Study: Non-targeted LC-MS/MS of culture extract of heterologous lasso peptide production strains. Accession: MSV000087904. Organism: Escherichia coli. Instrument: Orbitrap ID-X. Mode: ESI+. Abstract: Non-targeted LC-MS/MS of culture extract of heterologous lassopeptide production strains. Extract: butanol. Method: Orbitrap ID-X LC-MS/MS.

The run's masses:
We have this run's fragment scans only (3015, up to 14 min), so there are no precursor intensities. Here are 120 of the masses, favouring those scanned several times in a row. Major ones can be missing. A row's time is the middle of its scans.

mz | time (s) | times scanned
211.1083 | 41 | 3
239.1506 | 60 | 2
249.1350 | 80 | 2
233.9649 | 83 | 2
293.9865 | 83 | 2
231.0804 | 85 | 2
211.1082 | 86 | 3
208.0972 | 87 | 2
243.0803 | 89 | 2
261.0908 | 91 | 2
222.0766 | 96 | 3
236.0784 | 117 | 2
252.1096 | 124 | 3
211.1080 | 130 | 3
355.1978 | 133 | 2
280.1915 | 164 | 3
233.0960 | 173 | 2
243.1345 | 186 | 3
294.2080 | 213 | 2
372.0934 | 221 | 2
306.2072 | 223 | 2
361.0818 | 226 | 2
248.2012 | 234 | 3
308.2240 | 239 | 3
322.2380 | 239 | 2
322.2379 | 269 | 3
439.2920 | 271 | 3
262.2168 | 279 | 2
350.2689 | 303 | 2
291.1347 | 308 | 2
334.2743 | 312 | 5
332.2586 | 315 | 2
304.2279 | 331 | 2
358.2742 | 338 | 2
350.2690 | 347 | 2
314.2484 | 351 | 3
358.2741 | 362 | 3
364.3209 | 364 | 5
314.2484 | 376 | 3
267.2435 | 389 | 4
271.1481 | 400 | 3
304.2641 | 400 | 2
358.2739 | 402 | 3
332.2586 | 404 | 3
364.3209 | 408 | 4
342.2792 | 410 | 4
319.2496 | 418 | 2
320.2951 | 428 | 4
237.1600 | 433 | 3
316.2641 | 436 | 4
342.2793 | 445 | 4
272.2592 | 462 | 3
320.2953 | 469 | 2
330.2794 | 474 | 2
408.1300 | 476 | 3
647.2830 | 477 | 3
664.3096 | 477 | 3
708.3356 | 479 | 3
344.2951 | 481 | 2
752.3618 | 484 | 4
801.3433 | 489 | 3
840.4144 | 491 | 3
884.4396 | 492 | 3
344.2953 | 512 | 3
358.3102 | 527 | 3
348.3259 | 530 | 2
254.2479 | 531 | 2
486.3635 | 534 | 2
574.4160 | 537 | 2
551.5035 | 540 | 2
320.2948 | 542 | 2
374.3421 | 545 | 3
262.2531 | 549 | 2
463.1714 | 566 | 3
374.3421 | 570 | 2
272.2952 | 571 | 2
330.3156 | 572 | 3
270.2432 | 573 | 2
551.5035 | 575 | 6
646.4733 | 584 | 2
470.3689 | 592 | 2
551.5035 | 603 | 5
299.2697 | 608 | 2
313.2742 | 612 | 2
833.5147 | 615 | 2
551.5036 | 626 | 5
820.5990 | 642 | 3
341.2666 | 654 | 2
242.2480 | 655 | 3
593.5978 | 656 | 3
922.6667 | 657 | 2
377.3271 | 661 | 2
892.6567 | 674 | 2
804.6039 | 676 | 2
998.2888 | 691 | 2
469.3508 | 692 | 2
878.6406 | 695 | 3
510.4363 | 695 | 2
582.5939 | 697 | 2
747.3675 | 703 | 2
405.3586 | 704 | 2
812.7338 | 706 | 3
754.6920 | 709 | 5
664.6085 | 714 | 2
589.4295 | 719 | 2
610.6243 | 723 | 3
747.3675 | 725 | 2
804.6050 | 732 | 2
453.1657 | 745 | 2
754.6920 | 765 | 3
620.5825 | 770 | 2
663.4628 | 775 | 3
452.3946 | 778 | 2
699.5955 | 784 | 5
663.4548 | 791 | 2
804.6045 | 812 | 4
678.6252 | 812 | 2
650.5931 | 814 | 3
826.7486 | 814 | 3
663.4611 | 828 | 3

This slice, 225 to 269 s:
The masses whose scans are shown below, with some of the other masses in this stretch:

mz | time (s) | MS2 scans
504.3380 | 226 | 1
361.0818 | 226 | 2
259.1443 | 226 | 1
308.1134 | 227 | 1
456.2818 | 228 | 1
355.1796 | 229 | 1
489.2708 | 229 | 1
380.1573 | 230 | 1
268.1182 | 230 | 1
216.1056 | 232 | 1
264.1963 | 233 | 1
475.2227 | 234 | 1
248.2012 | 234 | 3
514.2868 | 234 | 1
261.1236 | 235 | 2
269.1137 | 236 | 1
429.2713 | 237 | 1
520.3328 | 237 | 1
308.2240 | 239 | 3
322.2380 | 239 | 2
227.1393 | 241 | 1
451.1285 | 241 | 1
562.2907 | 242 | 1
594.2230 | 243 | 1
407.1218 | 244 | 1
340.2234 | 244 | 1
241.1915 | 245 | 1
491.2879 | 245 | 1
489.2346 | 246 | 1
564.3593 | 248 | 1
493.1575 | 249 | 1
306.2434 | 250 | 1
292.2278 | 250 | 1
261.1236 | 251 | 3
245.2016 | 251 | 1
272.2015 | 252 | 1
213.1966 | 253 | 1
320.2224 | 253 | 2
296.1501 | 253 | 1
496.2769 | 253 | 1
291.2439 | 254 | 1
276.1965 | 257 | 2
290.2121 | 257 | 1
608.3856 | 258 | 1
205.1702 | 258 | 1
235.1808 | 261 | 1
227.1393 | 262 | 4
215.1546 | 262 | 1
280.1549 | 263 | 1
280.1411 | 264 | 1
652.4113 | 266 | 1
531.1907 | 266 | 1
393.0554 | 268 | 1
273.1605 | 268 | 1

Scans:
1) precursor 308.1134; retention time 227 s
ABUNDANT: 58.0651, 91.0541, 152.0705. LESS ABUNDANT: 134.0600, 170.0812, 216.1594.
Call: Level 4: C15H17NO6 | [M+H]+.
Annotated peaks:
- 58.0651 = C3H8N+
- 91.0541 = C7H7+
- 134.0600 = C8H8NO+
- 152.0705 = C8H10NO2+
- 170.0812 = C8H12NO3+

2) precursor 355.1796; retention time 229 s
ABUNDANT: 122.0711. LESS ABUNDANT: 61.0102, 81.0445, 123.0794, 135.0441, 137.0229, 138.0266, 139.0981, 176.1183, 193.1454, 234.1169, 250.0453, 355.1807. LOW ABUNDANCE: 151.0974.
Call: Fragments with one fitting formula: 151.0974 C7H11N4+, 122.0711 C6H8N3+, 81.0445 C4H5N2+.

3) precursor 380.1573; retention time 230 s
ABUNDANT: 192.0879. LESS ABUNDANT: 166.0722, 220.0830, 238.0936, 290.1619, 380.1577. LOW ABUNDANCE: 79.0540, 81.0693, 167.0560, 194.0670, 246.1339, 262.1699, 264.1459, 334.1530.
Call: Ranked ion formulas (unconfirmed): C16H22N5O6+, score 0.65. If right, neutral C16H21N5O6, [M+H]+. Under C16H22N5O6+: fragment formulas: 290.1619 C14H20N5O2+, 264.1459 C12H18N5O2+, 238.0936 C9H12N5O3+, 220.0830 C9H10N5O2+, 192.0879 C8H10N5O+, 167.0560 C6H7N4O2+, 166.0722 C6H8N5O+.

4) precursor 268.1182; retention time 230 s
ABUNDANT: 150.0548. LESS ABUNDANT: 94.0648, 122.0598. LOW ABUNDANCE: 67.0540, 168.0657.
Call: Composition C13H18NO5+; not identified further.
Annotated peaks:
- 67.0540 = C5H7+
- 94.0648 = C6H8N+
- 122.0598 = C7H8NO+
- 150.0548 = C8H8NO2+

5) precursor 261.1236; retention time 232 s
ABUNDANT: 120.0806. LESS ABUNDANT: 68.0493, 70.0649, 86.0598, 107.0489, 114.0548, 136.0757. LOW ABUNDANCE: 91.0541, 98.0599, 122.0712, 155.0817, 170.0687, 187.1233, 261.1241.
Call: Composition C14H17N2O3+; not identified further. Likely class: Carboxylic acids and derivatives.
Annotated peaks:
- 68.0493 = C4H6N+
- 70.0649 = C4H8N+
- 86.0598 = C4H8NO+
- 98.0599 = C5H8NO+
- 107.0489 = C7H7O+
- 114.0548 = C5H8NO2+
- 120.0806 = C8H10N+
- 136.0757 = C8H10NO+
- 261.1241 = C14H17N2O3+ precursor

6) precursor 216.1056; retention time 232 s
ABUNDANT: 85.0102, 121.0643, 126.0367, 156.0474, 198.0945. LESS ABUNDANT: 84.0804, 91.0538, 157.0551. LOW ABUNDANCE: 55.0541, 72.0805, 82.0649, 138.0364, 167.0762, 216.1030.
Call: C10H18NO2S+; most likely C10H17NO2S as [M+H]+. No structure assigned. Likely class: Azoles.
Annotated peaks:
- 84.0804 = C5H10N+
- 85.0102 = C4H5S+
- 91.0538 = C7H7+
- 121.0643 = C8H9O+
- 126.0367 = C6H8NS+ (loss of C4H10O2)
- 138.0364 = C7H8NS+
- 156.0474 = C7H10NOS+ (loss of C3H8O)
- 198.0945 = C10H16NOS+ (loss of H2O)
- 216.1030 = C10H18NO2S+ precursor

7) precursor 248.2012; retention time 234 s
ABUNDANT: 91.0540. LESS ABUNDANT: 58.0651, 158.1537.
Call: C16H26NO+; most likely C16H25NO as [M+H]+. No structure assigned.
Annotated peaks:
- 58.0651 = C3H8N+
- 91.0540 = C7H7+
- 158.1537 = C9H20NO+ (loss of C7H6)

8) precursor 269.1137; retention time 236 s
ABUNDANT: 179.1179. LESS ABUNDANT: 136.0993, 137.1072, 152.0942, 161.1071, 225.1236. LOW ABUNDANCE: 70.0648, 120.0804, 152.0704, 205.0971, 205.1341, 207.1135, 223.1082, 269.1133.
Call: C12H17N2O5+; most likely C12H16N2O5 as [M+H]+. No structure assigned.
Annotated peaks:
- 137.1072 = C8H13N2+
- 152.0704 = C8H10NO2+
- 152.0942 = C8H12N2O+•
- 161.1071 = C10H13N2+
- 179.1179 = C10H15N2O+ (loss of C2H2O4)
- 223.1082 = C11H15N2O3+ (loss of CH2O2)
- 225.1236 = C11H17N2O3+ (loss of CO2)
- 269.1133 = C12H17N2O5+ precursor

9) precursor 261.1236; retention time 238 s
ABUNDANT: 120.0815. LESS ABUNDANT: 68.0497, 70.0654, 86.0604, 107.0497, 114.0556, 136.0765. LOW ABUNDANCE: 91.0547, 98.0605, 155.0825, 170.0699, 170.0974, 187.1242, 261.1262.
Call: C14H17N2O3+; most likely C14H16N2O3 as [M+H]+. No structure assigned. Likely class: Carboxylic acids and derivatives.
Annotated peaks:
- 68.0497 = C4H6N+
- 70.0654 = C4H8N+
- 86.0604 = C4H8NO+
- 98.0605 = C5H8NO+
- 107.0497 = C7H7O+
- 114.0556 = C5H8NO2+
- 120.0815 = C8H10N+
- 136.0765 = C8H10NO+

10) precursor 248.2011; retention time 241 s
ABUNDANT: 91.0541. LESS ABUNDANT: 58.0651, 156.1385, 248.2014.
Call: C16H26NO+; most likely C16H26NO as [M]+. No structure assigned. Likely class: Benzene and substituted derivatives.
Ranked candidates for C16H26NO [M]+:
- CC(=O)CCCCC[N+](C)(C)Cc1ccccc1 (in silico), p=23%
- other, p=77%
Annotated peaks:
- 58.0651 = C3H8N+
- 91.0541 = C7H7+
- 156.1385 = C9H18NO+ (loss of C7H8)
- 248.2014 = C16H26NO+ precursor

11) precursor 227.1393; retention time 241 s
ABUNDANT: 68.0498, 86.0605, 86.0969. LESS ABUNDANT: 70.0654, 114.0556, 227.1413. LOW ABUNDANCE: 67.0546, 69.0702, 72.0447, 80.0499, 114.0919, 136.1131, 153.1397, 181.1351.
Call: [M+H]+ of C11H18N2O3. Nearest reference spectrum cyclo(L-Leu-L-4-Hyp), CC(C)CC1NC(=O)C2CC(O)CN2C1=O; the fit is partial, so an isomer is as likely. Compound class: Organic acids and derivatives / Carboxylic acids and derivatives.
Annotated peaks:
- 67.0546 = C5H7+
- 68.0498 = C4H6N+
- 69.0702 = C5H9+
- 70.0654 = C4H8N+
- 72.0447 = C3H6NO+
- 80.0499 = C5H6N+
- 86.0605 = C4H8NO+
- 86.0969 = C5H12N+
- 114.0556 = C5H8NO2+
- 114.0919 = C6H12NO+
- 227.1413 = C11H19N2O3+ precursor

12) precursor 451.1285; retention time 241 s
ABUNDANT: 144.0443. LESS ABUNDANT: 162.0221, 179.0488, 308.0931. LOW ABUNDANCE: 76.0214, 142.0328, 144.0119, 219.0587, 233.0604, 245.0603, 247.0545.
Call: C19H23N4O7S+; most likely C19H22N4O7S as [M+H]+. No structure assigned. Likely class: Carboxylic acids and derivatives.
Ranked candidates for C19H22N4O7S [M+H]+:
- NC(CCC(=O)NC(CSC(=O)c1c[nH]c2ccccc12)C(=O)NCC(=O)O)C(=O)O (in silico), p=12%
- O=C(O)CNC(=O)C(CS)NC(=O)CCC(NC(=O)c1c[nH]c2ccccc12)C(=O)O (in silico), p=8%
- other, p=80%
Annotated peaks:
- 76.0214 = C2H6NS+
- 144.0443 = C9H6NO+
- 162.0221 = C5H8NO3S+
- 219.0587 = C11H11N2OS+
- 233.0604 = C16H9O2+

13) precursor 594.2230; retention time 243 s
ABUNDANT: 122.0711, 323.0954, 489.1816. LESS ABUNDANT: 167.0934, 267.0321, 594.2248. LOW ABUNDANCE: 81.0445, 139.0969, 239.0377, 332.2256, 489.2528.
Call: Fragments with one fitting formula: 122.0711 C6H8N3+, 81.0445 C4H5N2+. Ranked ion formulas (unconfirmed): C20H37N5NaO14+, score 0.30.

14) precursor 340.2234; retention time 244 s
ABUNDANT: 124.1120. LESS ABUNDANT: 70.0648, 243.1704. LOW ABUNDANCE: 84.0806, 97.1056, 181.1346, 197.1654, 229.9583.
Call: C17H30N3O4+; most likely C17H29N3O4 as [M+H]+. No structure assigned.
Annotated peaks:
- 70.0648 = C4H8N+
- 84.0806 = C5H10N+
- 124.1120 = C8H14N+
- 197.1654 = C11H21N2O+
- 243.1704 = C12H23N2O3+ (loss of C5H7NO)

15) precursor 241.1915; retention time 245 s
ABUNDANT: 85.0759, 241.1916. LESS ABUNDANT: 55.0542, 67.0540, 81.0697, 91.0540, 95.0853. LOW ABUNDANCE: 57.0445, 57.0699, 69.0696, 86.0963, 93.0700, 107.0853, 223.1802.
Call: Composition C13H25N2O2+; not identified further.
Annotated peaks:
- 55.0542 = C4H7+
- 57.0445 = C2H5N2+
- 57.0699 = C4H9+
- 67.0540 = C5H7+
- 69.0696 = C5H9+
- 81.0697 = C6H9+
- 85.0759 = C4H9N2+
- 86.0963 = C5H12N+
- 91.0540 = C7H7+
- 93.0700 = C7H9+
- 95.0853 = C7H11+
- 107.0853 = C8H11+
- 223.1802 = C13H23N2O+ (loss of H2O)
- 241.1916 = C13H25N2O2+ precursor

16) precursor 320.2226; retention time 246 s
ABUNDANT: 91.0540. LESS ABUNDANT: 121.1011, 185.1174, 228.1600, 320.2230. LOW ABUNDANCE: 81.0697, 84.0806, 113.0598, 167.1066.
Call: Composition C19H30NO3+; not identified further.
Annotated peaks:
- 91.0540 = C7H7+
- 121.1011 = C9H13+
- 167.1066 = C10H15O2+
- 185.1174 = C10H17O3+
- 228.1600 = C12H22NO3+ (loss of C7H8)
- 320.2230 = C19H30NO3+ precursor

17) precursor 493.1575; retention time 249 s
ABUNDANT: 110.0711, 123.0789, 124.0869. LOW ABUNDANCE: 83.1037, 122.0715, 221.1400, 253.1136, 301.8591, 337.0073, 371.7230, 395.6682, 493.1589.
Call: Fragments with one fitting formula: 124.0869 C6H10N3+, 110.0711 C5H8N3+. Possible markers: 110.0711 (histidine immonium). Ranked ion formulas (unconfirmed): C21H25N4O10+, score 0.28.

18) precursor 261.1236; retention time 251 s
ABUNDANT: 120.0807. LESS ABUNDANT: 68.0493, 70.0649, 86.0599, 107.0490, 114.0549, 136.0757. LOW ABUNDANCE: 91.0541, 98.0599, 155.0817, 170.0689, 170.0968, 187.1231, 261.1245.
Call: C14H17N2O3+; most likely C14H16N2O3 as [M+H]+. No structure assigned. Likely class: Carboxylic acids and derivatives.
Annotated peaks:
- 68.0493 = C4H6N+
- 70.0649 = C4H8N+
- 86.0599 = C4H8NO+
- 98.0599 = C5H8NO+
- 107.0490 = C7H7O+
- 114.0549 = C5H8NO2+
- 120.0807 = C8H10N+
- 136.0757 = C8H10NO+
- 261.1245 = C14H17N2O3+ precursor

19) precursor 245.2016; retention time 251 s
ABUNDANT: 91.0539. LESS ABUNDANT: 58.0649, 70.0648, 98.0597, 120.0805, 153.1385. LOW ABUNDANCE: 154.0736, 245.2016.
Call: Composition C16H25N2+; not identified further.
Annotated peaks:
- 58.0649 = C3H8N+
- 70.0648 = C4H8N+
- 91.0539 = C7H7+
- 120.0805 = C8H10N+
- 153.1385 = C9H17N2+ (loss of C7H8)
- 245.2016 = C16H25N2+ precursor

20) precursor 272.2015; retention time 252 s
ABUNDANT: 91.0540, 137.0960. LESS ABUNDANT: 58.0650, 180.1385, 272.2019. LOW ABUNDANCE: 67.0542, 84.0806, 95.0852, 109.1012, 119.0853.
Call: Composition C18H26NO+; not identified further.
Annotated peaks:
- 58.0650 = C3H8N+
- 91.0540 = C7H7+
- 137.0960 = C9H13O+
- 180.1385 = C11H18NO+ (loss of C7H8)
- 272.2019 = C18H26NO+ precursor

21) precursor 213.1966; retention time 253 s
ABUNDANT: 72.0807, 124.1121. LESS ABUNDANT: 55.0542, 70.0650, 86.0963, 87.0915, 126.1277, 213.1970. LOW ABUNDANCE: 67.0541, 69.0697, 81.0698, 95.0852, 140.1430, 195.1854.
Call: C12H25N2O+; most likely C12H24N2O as [M+H]+. No structure assigned.
Annotated peaks:
- 55.0542 = C4H7+
- 67.0541 = C5H7+
- 69.0697 = C5H9+
- 70.0650 = C4H8N+
- 72.0807 = C4H10N+
- 81.0698 = C6H9+
- 86.0963 = C5H12N+
- 87.0915 = C4H11N2+
- 95.0852 = C7H11+
- 124.1121 = C8H14N+ (loss of C4H11NO)
- 126.1277 = C8H16N+ (loss of C4H9NO)
- 195.1854 = C12H23N2+ (loss of H2O)
- 213.1970 = C12H25N2O+ precursor

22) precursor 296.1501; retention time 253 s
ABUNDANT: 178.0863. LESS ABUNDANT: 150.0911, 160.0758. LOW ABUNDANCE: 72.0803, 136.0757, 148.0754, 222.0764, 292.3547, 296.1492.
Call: Composition C15H22NO5+; not identified further.
Annotated peaks:
- 136.0757 = C8H10NO+
- 148.0754 = C9H10NO+
- 150.0911 = C9H12NO+
- 160.0758 = C10H10NO+
- 178.0863 = C10H12NO2+
- 222.0764 = C11H12NO4+ (loss of C4H10O)
- 296.1492 = C15H22NO5+ precursor

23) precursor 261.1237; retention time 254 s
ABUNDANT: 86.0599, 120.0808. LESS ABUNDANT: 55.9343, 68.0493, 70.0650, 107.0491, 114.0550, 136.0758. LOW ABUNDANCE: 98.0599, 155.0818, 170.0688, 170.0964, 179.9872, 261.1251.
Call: C14H17N2O3+; most likely C14H16N2O3 as [M+H]+. No structure assigned. Likely class: Carboxylic acids and derivatives.
Annotated peaks:
- 68.0493 = C4H6N+
- 70.0650 = C4H8N+
- 86.0599 = C4H8NO+
- 98.0599 = C5H8NO+
- 107.0491 = C7H7O+
- 114.0550 = C5H8NO2+
- 120.0808 = C8H10N+
- 136.0758 = C8H10NO+
- 261.1251 = C14H17N2O3+ precursor

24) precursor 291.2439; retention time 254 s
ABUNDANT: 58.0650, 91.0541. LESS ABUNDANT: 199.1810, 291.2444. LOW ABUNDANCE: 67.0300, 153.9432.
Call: Ranked ion formulas (unconfirmed): C18H31N2O+, score 0.61. If right, neutral C18H30N2O, [M+H]+. Under C18H31N2O+: assigned ions: 199.1810 C11H23N2O+, 91.0541 C7H7+, 58.0650 C3H8N+.

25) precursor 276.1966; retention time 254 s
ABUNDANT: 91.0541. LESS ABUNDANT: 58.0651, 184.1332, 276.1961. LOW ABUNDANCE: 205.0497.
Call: Composition C17H26NO2+; not identified further.
Annotated peaks:
- 58.0651 = C3H8N+
- 91.0541 = C7H7+
- 184.1332 = C10H18NO2+ (loss of C7H8)
- 276.1961 = C17H26NO2+ precursor

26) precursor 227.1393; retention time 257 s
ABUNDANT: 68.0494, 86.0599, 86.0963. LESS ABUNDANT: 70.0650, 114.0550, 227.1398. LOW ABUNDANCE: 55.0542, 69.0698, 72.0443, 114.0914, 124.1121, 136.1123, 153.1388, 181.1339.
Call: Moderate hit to cyclo(L-Leu-L-4-Hyp), CC(C)CC1NC(=O)C2CC(O)CN2C1=O; C11H18N2O3 as [M+H]+. The formula is firmer than the structure. Compound class: Organic acids and derivatives > Carboxylic acids and derivatives.
Annotated peaks:
- 68.0494 = C4H6N+
- 69.0698 = C5H9+
- 70.0650 = C4H8N+
- 72.0443 = C3H6NO+
- 86.0599 = C4H8NO+
- 86.0963 = C5H12N+
- 114.0550 = C5H8NO2+
- 114.0914 = C6H12NO+
- 124.1121 = C8H14N+
- 136.1123 = C9H14N+ (loss of C2H5NO3)
- 153.1388 = C9H17N2+ (loss of C2H2O3)
- 181.1339 = C10H17N2O+ (loss of CH2O2)
- 227.1398 = C11H19N2O3+ precursor

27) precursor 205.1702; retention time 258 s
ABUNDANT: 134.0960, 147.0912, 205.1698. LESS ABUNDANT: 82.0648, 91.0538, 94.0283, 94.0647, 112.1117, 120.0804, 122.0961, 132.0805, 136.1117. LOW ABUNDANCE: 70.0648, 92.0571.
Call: C13H21N2+; most likely C13H20N2 as [M+H]+. No structure assigned.
Annotated peaks:
- 70.0648 = C4H8N+
- 82.0648 = C5H8N+
- 91.0538 = C7H7+
- 94.0647 = C6H8N+
- 112.1117 = C7H14N+ (loss of C6H7N)
- 120.0804 = C8H10N+ (loss of C5H11N)
- 122.0961 = C8H12N+ (loss of C5H9N)
- 132.0805 = C9H10N+ (loss of C4H11N)
- 134.0960 = C9H12N+ (loss of C4H9N)
- 136.1117 = C9H14N+ (loss of C4H7N)
- 147.0912 = C9H11N2+ (loss of C4H10)
- 205.1698 = C13H21N2+ precursor

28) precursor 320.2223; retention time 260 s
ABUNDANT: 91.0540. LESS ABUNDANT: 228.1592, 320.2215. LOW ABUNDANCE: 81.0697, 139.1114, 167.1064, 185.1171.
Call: Composition C19H30NO3+; not identified further.
Annotated peaks:
- 91.0540 = C7H7+
- 185.1171 = C10H17O3+
- 228.1592 = C12H22NO3+ (loss of C7H8)
- 320.2215 = C19H30NO3+ precursor

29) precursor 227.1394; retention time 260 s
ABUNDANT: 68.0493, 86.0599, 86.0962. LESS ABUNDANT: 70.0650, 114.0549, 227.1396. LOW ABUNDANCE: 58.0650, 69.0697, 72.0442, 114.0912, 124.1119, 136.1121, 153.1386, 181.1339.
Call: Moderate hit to cyclo(L-Leu-L-4-Hyp), CC(C)CC1NC(=O)C2CC(O)CN2C1=O; C11H18N2O3 as [M+H]+. The formula is firmer than the structure. Compound class: Organic acids and derivatives / Carboxylic acids and derivatives.
Annotated peaks:
- 58.0650 = C3H8N+
- 68.0493 = C4H6N+
- 69.0697 = C5H9+
- 70.0650 = C4H8N+
- 72.0442 = C3H6NO+
- 86.0599 = C4H8NO+
- 86.0962 = C5H12N+
- 114.0549 = C5H8NO2+
- 114.0912 = C6H12NO+
- 124.1119 = C8H14N+
- 136.1121 = C9H14N+ (loss of C2H5NO3)
- 153.1386 = C9H17N2+ (loss of C2H2O3)
- 181.1339 = C10H17N2O+ (loss of CH2O2)
- 227.1396 = C11H19N2O3+ precursor

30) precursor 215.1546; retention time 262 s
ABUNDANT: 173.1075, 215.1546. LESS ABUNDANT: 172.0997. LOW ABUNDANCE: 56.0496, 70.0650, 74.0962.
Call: C14H19N2+; most likely C14H18N2 as [M+H]+. No structure assigned.
Annotated peaks:
- 70.0650 = C4H8N+
- 172.0997 = C11H12N2+•
- 173.1075 = C11H13N2+ (loss of C3H6)
- 215.1546 = C14H19N2+ precursor

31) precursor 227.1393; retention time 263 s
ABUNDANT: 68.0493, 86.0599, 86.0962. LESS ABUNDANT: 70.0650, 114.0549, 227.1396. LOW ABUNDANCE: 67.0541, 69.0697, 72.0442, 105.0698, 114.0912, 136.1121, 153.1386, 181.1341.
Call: Formula C11H18N2O3, ion [M+H]+. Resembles cyclo(L-Leu-L-4-Hyp) (CC(C)CC1NC(=O)C2CC(O)CN2C1=O) but not peak for peak; possibly an isomer.
Annotated peaks:
- 67.0541 = C5H7+
- 68.0493 = C4H6N+
- 69.0697 = C5H9+
- 70.0650 = C4H8N+
- 72.0442 = C3H6NO+
- 86.0599 = C4H8NO+
- 86.0962 = C5H12N+
- 114.0549 = C5H8NO2+
- 114.0912 = C6H12NO+
- 136.1121 = C9H14N+ (loss of C2H5NO3)
- 153.1386 = C9H17N2+ (loss of C2H2O3)
- 181.1341 = C10H17N2O+ (loss of CH2O2)
- 227.1396 = C11H19N2O3+ precursor

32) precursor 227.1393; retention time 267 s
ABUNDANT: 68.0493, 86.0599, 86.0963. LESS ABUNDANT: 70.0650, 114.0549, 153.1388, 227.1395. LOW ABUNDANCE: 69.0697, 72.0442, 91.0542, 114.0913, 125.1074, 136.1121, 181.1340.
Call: Level 3: C11H18N2O3 | [M+H]+ | cyclo(L-Leu-L-4-Hyp) or isomer | CC(C)CC1NC(=O)C2CC(O)CN2C1=O. Class: Carboxylic acids and derivatives.
Annotated peaks:
- 68.0493 = C4H6N+
- 69.0697 = C5H9+
- 70.0650 = C4H8N+
- 72.0442 = C3H6NO+
- 86.0599 = C4H8NO+
- 86.0963 = C5H12N+
- 114.0549 = C5H8NO2+
- 114.0913 = C6H12NO+
- 136.1121 = C9H14N+ (loss of C2H5NO3)
- 153.1388 = C9H17N2+ (loss of C2H2O3)
- 181.1340 = C10H17N2O+ (loss of CH2O2)
- 227.1395 = C11H19N2O3+ precursor

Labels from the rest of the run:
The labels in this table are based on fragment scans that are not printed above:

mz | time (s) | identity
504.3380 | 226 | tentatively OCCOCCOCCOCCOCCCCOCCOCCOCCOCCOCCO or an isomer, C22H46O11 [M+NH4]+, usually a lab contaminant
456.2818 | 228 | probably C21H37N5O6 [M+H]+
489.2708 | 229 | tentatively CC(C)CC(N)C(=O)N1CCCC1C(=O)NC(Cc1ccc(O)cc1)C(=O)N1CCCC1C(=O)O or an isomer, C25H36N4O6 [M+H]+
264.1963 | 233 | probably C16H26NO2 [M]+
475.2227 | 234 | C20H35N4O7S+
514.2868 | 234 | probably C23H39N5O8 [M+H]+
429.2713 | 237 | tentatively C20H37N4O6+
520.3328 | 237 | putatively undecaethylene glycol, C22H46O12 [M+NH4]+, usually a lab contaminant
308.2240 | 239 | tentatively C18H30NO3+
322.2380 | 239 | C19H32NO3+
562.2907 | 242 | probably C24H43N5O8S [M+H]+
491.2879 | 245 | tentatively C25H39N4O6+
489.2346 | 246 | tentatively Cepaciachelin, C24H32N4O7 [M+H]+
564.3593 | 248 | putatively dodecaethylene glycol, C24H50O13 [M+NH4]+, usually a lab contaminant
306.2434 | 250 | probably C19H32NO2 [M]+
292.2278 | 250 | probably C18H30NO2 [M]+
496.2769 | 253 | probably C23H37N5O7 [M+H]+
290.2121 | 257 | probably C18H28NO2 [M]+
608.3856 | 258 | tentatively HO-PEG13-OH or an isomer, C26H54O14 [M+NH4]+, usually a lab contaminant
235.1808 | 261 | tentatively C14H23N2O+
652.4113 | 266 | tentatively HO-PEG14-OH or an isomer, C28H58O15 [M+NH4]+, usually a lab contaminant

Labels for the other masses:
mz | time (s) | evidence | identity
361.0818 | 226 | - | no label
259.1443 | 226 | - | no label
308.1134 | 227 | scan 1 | probably C15H17NO6 [M+H]+
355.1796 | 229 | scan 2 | no label
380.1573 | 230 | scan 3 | no label
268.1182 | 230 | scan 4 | C13H18NO5+
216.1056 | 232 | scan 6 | probably C10H17NO2S [M+H]+
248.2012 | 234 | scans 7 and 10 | probably C16H25NO [M+H]+
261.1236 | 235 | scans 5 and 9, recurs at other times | probably C14H16N2O3 [M+H]+ (perhaps background, or a peak's tail)
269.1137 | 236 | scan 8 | probably C12H16N2O5 [M+H]+
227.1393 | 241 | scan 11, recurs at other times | tentatively cyclo(L-Leu-L-4-Hyp) or an isomer, C11H18N2O3 [M+H]+ (perhaps background, or a peak's tail)
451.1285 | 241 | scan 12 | probably C19H22N4O7S [M+H]+
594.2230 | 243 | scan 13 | no label
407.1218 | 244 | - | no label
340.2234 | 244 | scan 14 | probably C17H29N3O4 [M+H]+
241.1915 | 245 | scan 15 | C13H25N2O2+
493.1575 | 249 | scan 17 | no label
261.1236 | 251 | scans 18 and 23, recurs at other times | probably C14H16N2O3 [M+H]+ (perhaps background, or a peak's tail)
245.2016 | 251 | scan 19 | C16H25N2+
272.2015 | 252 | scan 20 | C18H26NO+
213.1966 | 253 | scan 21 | probably C12H24N2O [M+H]+
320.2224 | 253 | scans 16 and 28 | C19H30NO3+
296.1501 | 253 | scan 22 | C15H22NO5+
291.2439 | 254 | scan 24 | no label
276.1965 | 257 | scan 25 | C17H26NO2+
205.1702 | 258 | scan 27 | probably C13H20N2 [M+H]+
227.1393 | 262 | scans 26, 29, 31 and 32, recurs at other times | tentatively cyclo(L-Leu-L-4-Hyp) or an isomer, C11H18N2O3 [M+H]+ (perhaps background, or a peak's tail)
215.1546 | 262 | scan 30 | probably C14H18N2 [M+H]+
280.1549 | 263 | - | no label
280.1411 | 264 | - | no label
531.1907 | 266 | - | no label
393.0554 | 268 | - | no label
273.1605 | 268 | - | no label